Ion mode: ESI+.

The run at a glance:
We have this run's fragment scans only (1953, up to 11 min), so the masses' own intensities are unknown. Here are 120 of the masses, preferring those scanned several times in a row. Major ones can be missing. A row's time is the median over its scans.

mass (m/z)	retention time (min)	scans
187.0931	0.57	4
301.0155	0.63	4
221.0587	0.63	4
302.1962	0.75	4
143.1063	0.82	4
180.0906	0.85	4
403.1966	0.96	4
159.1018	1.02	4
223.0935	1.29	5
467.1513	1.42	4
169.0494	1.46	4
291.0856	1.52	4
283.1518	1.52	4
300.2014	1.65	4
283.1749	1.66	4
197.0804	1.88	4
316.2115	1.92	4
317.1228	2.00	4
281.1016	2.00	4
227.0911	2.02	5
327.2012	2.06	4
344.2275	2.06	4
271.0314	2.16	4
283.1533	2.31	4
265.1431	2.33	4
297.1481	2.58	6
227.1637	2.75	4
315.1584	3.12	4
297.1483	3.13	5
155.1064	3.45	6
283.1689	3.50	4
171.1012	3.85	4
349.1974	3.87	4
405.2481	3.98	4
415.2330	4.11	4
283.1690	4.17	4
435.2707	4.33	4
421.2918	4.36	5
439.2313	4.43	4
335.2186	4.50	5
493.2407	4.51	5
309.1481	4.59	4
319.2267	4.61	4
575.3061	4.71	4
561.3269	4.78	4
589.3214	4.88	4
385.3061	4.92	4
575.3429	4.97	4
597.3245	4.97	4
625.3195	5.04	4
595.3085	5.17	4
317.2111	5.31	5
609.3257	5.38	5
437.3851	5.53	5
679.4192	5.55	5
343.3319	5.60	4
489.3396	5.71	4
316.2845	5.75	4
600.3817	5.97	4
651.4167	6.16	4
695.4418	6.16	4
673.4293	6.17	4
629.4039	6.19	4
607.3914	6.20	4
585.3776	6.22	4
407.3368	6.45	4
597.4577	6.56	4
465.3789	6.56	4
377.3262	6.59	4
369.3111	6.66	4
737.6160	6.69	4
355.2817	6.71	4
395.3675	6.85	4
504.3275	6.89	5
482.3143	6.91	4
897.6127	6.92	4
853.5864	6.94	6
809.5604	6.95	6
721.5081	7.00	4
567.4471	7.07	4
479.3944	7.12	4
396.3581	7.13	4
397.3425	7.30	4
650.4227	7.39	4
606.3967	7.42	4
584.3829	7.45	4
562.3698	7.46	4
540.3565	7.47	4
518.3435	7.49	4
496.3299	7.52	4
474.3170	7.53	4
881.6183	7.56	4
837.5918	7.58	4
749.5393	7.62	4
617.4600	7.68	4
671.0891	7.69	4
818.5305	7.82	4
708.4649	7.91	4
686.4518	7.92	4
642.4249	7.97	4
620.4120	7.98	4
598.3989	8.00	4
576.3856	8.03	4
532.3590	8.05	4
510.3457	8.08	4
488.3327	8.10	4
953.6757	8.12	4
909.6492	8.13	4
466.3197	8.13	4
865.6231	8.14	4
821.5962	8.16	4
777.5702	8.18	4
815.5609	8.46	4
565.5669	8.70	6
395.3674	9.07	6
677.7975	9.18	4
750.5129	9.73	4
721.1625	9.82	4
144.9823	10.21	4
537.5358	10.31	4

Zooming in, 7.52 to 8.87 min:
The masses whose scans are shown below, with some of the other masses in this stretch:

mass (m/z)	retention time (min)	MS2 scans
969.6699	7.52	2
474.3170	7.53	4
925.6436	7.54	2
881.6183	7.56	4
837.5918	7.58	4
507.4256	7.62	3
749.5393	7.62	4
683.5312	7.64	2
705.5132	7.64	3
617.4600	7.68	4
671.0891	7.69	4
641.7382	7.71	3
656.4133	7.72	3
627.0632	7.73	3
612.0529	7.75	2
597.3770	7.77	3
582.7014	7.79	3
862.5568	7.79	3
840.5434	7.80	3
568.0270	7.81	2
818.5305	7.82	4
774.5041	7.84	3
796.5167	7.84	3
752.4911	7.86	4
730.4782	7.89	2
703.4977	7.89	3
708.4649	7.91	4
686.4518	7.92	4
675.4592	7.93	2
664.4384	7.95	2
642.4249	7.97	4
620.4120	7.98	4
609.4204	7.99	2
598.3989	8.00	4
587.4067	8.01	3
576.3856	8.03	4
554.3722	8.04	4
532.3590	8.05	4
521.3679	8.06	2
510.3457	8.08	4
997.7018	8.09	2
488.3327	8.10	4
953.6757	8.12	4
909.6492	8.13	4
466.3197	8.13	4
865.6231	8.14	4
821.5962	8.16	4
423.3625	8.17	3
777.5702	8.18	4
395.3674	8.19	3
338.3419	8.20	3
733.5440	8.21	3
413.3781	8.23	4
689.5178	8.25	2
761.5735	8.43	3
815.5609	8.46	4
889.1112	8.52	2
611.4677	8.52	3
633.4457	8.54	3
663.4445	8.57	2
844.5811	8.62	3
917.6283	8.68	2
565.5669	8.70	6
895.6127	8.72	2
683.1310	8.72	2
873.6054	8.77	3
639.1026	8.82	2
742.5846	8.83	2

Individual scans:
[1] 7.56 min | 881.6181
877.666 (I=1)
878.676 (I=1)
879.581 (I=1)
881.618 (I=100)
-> Tentative composition C44H90NaO15+. This ion alone may not settle the call.

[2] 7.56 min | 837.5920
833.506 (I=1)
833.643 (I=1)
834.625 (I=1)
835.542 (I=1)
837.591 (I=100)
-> Tentative composition C42H86NaO14+. This ion alone may not settle the call.

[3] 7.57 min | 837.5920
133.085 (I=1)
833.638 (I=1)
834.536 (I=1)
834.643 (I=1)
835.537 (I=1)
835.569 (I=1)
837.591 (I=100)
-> Tentative composition C42H86NaO14+. This ion alone may not settle the call.

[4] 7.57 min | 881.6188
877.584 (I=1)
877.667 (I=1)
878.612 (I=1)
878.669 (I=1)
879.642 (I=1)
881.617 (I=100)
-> Tentative composition C44H90NaO15+. This ion alone may not settle the call.

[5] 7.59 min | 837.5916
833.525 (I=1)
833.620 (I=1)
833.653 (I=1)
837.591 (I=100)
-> Tentative composition C42H86NaO14+. This ion alone may not settle the call.

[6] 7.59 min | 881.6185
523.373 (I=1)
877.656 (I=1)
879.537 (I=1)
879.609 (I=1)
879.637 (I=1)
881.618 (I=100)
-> Tentative composition C44H90NaO15+. This ion alone may not settle the call.

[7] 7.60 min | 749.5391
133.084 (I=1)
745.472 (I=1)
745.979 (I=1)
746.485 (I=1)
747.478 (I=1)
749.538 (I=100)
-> Tentative composition C38H78NaO12+. This ion alone may not settle the call.

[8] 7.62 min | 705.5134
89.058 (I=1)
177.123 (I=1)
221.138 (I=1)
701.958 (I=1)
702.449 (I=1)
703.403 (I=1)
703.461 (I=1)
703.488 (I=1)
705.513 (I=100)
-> Tentative composition C36H74NaO11+. This ion alone may not settle the call.

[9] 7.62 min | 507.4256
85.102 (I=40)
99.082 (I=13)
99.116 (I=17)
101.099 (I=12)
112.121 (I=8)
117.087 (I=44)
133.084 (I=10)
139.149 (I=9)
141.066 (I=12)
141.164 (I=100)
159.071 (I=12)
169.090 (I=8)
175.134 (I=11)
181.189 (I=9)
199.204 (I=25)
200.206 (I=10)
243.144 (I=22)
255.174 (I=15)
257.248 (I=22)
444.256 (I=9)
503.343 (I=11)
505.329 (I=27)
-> Tentative composition C28H59O7+. A better scan would help confirm this.

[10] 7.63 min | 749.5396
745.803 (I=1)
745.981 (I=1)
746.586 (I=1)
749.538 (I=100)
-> Tentative composition C38H78NaO12+. This ion alone may not settle the call.

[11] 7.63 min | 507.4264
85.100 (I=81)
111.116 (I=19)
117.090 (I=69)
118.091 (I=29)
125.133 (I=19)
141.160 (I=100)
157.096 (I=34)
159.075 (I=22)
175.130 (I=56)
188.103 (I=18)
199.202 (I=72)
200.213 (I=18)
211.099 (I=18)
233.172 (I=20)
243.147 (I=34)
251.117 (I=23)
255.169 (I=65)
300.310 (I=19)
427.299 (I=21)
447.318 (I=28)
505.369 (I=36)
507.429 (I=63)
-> Fragments with one fitting formula: 125.133 C9H17+, 111.116 C8H15+, 85.100 C6H13+. No formula scored well. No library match.

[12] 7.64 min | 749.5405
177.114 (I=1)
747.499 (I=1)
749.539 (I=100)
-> Tentative composition C38H78NaO12+. This ion alone may not settle the call.

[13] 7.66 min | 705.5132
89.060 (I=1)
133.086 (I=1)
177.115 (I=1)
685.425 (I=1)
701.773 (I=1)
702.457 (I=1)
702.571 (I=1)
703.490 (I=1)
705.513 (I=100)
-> Tentative composition C36H74NaO11+. This ion alone may not settle the call.

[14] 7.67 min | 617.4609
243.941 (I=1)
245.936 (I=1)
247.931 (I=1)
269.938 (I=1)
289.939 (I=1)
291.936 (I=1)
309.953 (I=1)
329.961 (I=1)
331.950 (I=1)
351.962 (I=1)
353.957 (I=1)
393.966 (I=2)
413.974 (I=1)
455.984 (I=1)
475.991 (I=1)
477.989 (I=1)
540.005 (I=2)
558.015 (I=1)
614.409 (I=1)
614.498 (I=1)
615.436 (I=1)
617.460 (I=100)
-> Tentative composition C32H66NaO9+. This ion alone may not settle the call.

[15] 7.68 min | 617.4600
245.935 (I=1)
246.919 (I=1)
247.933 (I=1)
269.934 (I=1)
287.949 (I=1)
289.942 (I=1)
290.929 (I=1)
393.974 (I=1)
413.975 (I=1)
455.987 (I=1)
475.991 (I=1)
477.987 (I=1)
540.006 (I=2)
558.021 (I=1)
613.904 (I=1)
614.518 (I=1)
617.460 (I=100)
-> Tentative composition C32H66NaO9+. This ion alone may not settle the call.

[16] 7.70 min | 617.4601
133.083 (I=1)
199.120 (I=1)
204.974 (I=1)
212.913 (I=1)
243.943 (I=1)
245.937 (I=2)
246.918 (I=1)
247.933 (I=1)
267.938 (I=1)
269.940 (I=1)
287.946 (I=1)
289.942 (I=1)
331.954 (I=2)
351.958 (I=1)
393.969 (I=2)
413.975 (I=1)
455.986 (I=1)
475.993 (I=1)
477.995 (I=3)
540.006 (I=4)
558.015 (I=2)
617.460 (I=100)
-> Composition C32H66NaO9+; not identified further. This ion alone may not settle the call.

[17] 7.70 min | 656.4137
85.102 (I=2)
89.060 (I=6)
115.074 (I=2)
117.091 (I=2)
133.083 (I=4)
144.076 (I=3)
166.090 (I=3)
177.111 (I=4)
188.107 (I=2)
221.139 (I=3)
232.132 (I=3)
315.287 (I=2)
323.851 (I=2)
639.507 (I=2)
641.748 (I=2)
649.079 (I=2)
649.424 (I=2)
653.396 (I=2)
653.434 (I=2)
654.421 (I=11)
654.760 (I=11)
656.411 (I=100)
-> Fragments with one fitting formula: 144.076 C5H10N3O2+, 117.091 C6H13O2+, 89.060 C4H9O2+. No formula scored well. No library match.

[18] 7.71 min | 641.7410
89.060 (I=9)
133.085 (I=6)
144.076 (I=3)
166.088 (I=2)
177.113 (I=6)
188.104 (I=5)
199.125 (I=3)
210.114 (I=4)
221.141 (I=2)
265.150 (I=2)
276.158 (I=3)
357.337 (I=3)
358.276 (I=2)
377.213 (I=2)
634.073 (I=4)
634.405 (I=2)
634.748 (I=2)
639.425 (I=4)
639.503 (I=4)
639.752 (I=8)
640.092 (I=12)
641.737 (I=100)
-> Fragments with one fitting formula: 144.076 C5H10N3O2+, 89.060 C4H9O2+. No formula scored well. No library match.

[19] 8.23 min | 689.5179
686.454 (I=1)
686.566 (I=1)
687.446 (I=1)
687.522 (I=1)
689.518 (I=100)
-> Tentative composition C36H74NaO10+. This ion alone may not settle the call.

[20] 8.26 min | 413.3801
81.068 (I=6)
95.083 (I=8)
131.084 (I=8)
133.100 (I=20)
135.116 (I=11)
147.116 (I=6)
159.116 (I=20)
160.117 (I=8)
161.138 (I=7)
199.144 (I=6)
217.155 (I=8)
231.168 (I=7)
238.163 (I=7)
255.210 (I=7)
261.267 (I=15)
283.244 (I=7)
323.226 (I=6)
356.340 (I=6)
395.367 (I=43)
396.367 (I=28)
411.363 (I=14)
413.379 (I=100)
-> Fragments with one fitting formula: 159.116 C12H15+, 147.116 C11H15+, 135.116 C10H15+. No formula scored well. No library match.

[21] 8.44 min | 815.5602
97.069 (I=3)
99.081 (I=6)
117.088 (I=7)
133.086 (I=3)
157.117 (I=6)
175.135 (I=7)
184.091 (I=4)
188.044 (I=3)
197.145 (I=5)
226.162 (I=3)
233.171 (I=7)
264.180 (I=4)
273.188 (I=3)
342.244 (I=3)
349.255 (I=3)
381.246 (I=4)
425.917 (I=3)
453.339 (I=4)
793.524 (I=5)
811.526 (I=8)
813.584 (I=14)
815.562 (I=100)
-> Tentative composition C42H82NNaO10P+. What was isolated is the M+1 isotope of that ion.

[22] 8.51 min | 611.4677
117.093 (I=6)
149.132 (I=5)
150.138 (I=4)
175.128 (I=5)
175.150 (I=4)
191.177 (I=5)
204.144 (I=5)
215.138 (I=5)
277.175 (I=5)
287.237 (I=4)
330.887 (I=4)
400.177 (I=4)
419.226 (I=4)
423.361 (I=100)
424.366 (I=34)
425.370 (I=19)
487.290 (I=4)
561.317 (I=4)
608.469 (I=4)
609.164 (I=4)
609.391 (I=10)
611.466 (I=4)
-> Likely formula C39H62O5 ([M+H]+, ion C39H63O5+). (p = 0.81). Likely class: Prenol lipids. A better scan would help confirm this.
Assigned peaks:
- 149.132 C11H17+
- 423.361 C30H47O+ (C9H16O4 lost)
- 611.466 C39H63O5+ (precursor)

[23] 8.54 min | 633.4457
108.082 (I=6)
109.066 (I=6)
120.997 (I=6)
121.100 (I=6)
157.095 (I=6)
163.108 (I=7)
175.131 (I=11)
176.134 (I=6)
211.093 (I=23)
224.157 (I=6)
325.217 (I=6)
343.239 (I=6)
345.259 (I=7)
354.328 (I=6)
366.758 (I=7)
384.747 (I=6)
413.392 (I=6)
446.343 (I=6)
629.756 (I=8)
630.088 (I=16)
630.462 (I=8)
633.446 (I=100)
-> Tentative composition C39H62NaO5+. This ion alone may not settle the call.

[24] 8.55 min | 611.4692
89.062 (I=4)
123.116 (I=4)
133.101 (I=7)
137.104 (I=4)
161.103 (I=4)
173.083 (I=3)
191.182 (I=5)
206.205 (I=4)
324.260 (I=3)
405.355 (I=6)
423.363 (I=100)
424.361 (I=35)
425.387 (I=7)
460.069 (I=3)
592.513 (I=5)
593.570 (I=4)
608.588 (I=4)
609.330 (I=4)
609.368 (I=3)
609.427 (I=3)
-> Tentative composition C39H63O5+. A better scan would help confirm this.

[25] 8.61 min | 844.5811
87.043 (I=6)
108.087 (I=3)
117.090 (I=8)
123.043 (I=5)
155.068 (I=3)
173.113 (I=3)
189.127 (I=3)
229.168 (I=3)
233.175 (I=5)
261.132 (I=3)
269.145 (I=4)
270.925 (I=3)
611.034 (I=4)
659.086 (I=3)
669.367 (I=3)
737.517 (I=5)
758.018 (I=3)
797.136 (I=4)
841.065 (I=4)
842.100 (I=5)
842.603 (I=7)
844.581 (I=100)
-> Tentative composition C47H84NNaO8P+. This ion alone may not settle the call.

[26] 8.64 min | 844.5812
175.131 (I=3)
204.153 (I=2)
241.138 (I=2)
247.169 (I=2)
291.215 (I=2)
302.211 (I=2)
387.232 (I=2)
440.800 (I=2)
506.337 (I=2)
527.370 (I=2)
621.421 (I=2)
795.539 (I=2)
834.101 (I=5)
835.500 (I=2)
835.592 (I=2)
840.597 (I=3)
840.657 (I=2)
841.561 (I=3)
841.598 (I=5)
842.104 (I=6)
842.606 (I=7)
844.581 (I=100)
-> Tentative composition C47H84NNaO8P+. This ion alone may not settle the call.

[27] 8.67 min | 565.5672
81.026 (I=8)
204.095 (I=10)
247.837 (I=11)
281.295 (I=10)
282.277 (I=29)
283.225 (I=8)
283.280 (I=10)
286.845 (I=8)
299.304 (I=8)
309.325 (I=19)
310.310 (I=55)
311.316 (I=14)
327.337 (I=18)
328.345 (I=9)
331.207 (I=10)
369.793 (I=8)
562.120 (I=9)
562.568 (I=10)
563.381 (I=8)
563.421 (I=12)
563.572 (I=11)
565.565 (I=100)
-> Composition C36H73N2O2+; not identified further. A better scan would help confirm this.

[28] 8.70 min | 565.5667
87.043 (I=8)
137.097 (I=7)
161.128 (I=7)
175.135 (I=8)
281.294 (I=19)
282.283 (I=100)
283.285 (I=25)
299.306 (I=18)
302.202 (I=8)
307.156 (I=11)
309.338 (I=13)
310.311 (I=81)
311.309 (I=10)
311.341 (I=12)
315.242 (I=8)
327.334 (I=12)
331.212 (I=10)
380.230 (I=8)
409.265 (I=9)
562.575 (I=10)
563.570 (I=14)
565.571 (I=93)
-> Fragments with one fitting formula: 161.128 C7H17N2O2+. No formula scored well. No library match.

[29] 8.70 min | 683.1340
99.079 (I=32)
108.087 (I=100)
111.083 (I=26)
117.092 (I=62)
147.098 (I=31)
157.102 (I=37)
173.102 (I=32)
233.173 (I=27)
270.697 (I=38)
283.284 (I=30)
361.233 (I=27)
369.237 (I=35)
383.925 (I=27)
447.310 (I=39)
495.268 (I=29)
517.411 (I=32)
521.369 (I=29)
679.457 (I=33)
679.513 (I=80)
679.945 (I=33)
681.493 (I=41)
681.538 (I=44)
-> Fragments with one fitting formula: 173.102 C6H13N4O2+. No formula scored well. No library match.

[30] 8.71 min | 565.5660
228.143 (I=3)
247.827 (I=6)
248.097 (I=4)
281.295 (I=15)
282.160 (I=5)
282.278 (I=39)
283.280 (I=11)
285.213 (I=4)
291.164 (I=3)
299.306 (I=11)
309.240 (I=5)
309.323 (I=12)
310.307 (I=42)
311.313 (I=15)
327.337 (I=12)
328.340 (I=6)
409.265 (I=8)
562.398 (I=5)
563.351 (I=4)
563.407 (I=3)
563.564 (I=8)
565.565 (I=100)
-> Likely formula C36H72N2O2 ([M+H]+, ion C36H73N2O2+).

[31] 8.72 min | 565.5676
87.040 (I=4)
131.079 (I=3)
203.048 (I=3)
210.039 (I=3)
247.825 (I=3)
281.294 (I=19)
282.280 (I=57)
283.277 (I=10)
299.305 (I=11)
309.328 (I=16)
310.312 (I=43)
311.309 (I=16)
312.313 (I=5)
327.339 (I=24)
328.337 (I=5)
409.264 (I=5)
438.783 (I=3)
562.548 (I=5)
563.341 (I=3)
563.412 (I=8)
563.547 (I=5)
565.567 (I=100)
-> Composition C36H73N2O2+; not identified further. A better scan would help confirm this.

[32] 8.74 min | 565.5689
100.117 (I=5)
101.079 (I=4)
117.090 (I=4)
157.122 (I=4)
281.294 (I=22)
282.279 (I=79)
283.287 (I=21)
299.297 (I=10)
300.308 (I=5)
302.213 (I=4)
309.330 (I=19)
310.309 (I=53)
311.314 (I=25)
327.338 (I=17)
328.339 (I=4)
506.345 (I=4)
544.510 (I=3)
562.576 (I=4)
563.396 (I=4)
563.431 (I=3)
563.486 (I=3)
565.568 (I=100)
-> Likely N-[2-(hexadecanoylamino)ethyl]octadecanamide, CCCCCCCCCCCCCCCCCC(=O)NCCNC(=O)CCCCCCCCCCCCCCC or a close isomer (C36H72N2O2, [M+H]+). A better scan would help confirm this. (p = 0.71).
Assigned peaks:
- 117.090 C6H13O2+
- 157.122 C9H17O2+
- 281.294 C18H37N2+
- 282.279 C18H36NO+
- 310.309 C20H40NO+
- 565.568 C36H73N2O2+ (precursor)

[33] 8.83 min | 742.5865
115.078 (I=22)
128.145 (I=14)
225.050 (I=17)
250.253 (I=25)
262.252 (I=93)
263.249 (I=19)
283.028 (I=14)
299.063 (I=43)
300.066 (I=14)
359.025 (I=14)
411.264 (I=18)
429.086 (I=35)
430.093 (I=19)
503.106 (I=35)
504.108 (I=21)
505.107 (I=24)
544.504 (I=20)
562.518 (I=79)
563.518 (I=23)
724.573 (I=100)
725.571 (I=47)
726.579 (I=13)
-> Neutral losses: H2O to 724.573. No formula scored well. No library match.

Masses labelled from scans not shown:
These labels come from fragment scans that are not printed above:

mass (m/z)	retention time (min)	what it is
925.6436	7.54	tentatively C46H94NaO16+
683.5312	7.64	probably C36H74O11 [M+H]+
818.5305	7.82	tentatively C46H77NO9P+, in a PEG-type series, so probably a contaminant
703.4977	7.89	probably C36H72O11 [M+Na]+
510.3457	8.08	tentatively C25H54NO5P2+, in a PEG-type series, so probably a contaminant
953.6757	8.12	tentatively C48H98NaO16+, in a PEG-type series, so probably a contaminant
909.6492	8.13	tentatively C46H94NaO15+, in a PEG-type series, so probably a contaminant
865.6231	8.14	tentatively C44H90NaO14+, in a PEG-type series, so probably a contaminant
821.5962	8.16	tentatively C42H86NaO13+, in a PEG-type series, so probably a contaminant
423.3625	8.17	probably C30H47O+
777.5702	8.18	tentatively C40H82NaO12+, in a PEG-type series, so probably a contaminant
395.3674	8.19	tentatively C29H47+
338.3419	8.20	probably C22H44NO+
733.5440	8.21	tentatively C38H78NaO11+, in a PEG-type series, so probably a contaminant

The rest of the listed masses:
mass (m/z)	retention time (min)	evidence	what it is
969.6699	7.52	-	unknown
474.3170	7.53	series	likely a PEG-type polymer or detergent, one of a series 44.026 Da apart in neutral mass
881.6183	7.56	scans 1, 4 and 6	tentatively C44H90NaO15+
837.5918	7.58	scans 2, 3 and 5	tentatively C42H86NaO14+
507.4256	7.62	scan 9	tentatively C28H59O7+
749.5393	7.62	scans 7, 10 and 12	tentatively C38H78NaO12+
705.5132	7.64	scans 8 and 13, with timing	probably [M+Na]+ of the molecule that gives 683.5312 (C36H74O11)
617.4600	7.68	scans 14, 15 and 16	tentatively C32H66NaO9+
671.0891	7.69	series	likely a PEG-type polymer or detergent, one of a series 44.026 Da apart in neutral mass
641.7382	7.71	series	likely a PEG-type polymer or detergent, one of a series 44.026 Da apart in neutral mass
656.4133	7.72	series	likely a PEG-type polymer or detergent, one of a series 44.026 Da apart in neutral mass
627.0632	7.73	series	likely a PEG-type polymer or detergent, one of a series 44.026 Da apart in neutral mass
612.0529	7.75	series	likely a PEG-type polymer or detergent, one of a series 44.026 Da apart in neutral mass
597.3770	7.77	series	likely a PEG-type polymer or detergent, one of a series 44.026 Da apart in neutral mass
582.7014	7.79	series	likely a PEG-type polymer or detergent, one of a series 44.026 Da apart in neutral mass
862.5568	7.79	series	likely a PEG-type polymer or detergent, one of a series 44.026 Da apart in neutral mass
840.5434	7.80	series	likely a PEG-type polymer or detergent, one of a series 44.026 Da apart in neutral mass
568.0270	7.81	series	likely a PEG-type polymer or detergent, one of a series 44.026 Da apart in neutral mass
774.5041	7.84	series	likely a PEG-type polymer or detergent, one of a series 44.026 Da apart in neutral mass
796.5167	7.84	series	likely a PEG-type polymer or detergent, one of a series 44.026 Da apart in neutral mass
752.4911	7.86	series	likely a PEG-type polymer or detergent, one of a series 44.026 Da apart in neutral mass
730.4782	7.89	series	likely a PEG-type polymer or detergent, one of a series 44.026 Da apart in neutral mass
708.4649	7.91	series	likely a PEG-type polymer or detergent, one of a series 44.026 Da apart in neutral mass
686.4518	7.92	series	likely a PEG-type polymer or detergent, one of a series 44.026 Da apart in neutral mass
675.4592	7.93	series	likely a PEG-type polymer or detergent, one of a series 44.026 Da apart in neutral mass
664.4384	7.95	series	likely a PEG-type polymer or detergent, one of a series 44.026 Da apart in neutral mass
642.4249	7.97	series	likely a PEG-type polymer or detergent, one of a series 44.026 Da apart in neutral mass
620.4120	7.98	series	likely a PEG-type polymer or detergent, one of a series 44.026 Da apart in neutral mass
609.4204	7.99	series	likely a PEG-type polymer or detergent, one of a series 44.026 Da apart in neutral mass
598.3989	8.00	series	likely a PEG-type polymer or detergent, one of a series 44.026 Da apart in neutral mass
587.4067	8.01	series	likely a PEG-type polymer or detergent, one of a series 44.026 Da apart in neutral mass
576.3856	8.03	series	likely a PEG-type polymer or detergent, one of a series 44.026 Da apart in neutral mass
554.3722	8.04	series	likely a PEG-type polymer or detergent, one of a series 44.026 Da apart in neutral mass
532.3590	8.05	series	likely a PEG-type polymer or detergent, one of a series 44.026 Da apart in neutral mass
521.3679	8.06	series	likely a PEG-type polymer or detergent, one of a series 44.026 Da apart in neutral mass
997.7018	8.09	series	likely a PEG-type polymer or detergent, one of a series 44.026 Da apart in neutral mass
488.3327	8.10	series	likely a PEG-type polymer or detergent, one of a series 44.026 Da apart in neutral mass
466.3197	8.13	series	likely a PEG-type polymer or detergent, one of a series 44.026 Da apart in neutral mass
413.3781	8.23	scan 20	unknown
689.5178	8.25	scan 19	tentatively C36H74NaO10+, in a PEG-type series, so probably a contaminant
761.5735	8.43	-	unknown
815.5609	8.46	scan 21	perhaps an isotope peak of C42H82NNaO10P+
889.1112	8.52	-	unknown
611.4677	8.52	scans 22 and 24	probably C39H62O5 [M+H]+
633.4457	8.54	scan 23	tentatively C39H62NaO5+
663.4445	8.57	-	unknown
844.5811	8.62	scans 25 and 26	tentatively C47H84NNaO8P+
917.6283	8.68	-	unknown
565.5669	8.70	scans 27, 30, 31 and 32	likely N-[2-(hexadecanoylamino)ethyl]octadecanamide or an isomer, C36H72N2O2 [M+H]+, usually a lab contaminant
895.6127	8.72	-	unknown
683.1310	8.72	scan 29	unknown
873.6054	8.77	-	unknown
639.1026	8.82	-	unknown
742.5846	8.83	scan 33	unknown

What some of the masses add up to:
- At 7.64 min, 2 masses probably come from one molecule, C36H74O11: 683.5312 [M+H]+ and 705.5132 [M+Na]+.